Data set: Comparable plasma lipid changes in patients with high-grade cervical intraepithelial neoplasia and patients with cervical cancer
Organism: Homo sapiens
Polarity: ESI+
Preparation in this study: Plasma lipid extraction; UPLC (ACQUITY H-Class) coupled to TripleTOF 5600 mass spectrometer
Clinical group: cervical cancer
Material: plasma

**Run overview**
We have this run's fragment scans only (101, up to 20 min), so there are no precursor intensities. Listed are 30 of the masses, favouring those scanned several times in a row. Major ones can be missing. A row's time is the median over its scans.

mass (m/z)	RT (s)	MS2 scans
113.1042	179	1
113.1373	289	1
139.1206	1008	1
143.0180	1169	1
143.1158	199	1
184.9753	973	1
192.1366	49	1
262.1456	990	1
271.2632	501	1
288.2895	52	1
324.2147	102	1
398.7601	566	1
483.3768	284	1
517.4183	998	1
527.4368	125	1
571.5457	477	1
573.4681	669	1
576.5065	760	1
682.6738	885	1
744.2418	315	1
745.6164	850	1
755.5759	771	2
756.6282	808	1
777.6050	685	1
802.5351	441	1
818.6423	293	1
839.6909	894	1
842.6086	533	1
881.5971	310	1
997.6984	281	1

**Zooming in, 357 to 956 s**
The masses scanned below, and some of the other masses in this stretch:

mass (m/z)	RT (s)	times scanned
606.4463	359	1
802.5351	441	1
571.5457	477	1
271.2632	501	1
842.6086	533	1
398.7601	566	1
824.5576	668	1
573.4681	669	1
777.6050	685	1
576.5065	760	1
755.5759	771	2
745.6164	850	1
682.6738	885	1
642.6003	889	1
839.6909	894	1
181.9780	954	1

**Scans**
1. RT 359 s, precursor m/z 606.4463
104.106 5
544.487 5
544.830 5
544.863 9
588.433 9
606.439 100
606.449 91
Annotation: Ion formula probably C32H65NO7P+. A better scan would help confirm this.

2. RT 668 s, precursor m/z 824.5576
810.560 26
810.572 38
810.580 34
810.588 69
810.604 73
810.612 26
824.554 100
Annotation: Ion formula probably C44H84KNO8P+. Another ion of the same compound would help confirm this.

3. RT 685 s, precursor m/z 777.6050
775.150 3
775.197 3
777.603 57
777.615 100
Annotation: Ion formula probably C42H86N2O8P+. A better scan would help confirm this.

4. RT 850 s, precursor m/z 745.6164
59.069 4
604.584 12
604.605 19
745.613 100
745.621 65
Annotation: Likely the lipid PE-Cer 40:1;O2 (C42H85N2O6P, [M+H]+).
Annotated peaks: 604.584 C36H79NO3P+ loss of C6H7NO3 | 604.605 C40H78NO2+ loss of C2H8NO4P | 745.621 precursor

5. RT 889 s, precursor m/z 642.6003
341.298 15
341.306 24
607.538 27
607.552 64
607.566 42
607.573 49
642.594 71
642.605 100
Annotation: Ion formula probably C39H80NO5+.

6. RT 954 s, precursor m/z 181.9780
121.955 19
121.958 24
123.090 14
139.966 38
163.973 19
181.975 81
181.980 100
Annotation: Likely inorganic or metal-containing ion.

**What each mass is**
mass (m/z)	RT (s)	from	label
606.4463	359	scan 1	tentatively C32H65NO7P+
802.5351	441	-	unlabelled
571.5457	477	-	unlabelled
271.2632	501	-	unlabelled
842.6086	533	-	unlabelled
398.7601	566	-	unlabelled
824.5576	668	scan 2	tentatively C44H84KNO8P+
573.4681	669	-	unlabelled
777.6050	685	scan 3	tentatively C42H86N2O8P+
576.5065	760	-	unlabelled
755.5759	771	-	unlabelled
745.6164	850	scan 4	likely PE-Cer 40:1;O2, C42H85N2O6P [M+H]+
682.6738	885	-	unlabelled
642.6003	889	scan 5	tentatively C39H80NO5+
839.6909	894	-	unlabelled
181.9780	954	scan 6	probably an inorganic or metal-containing ion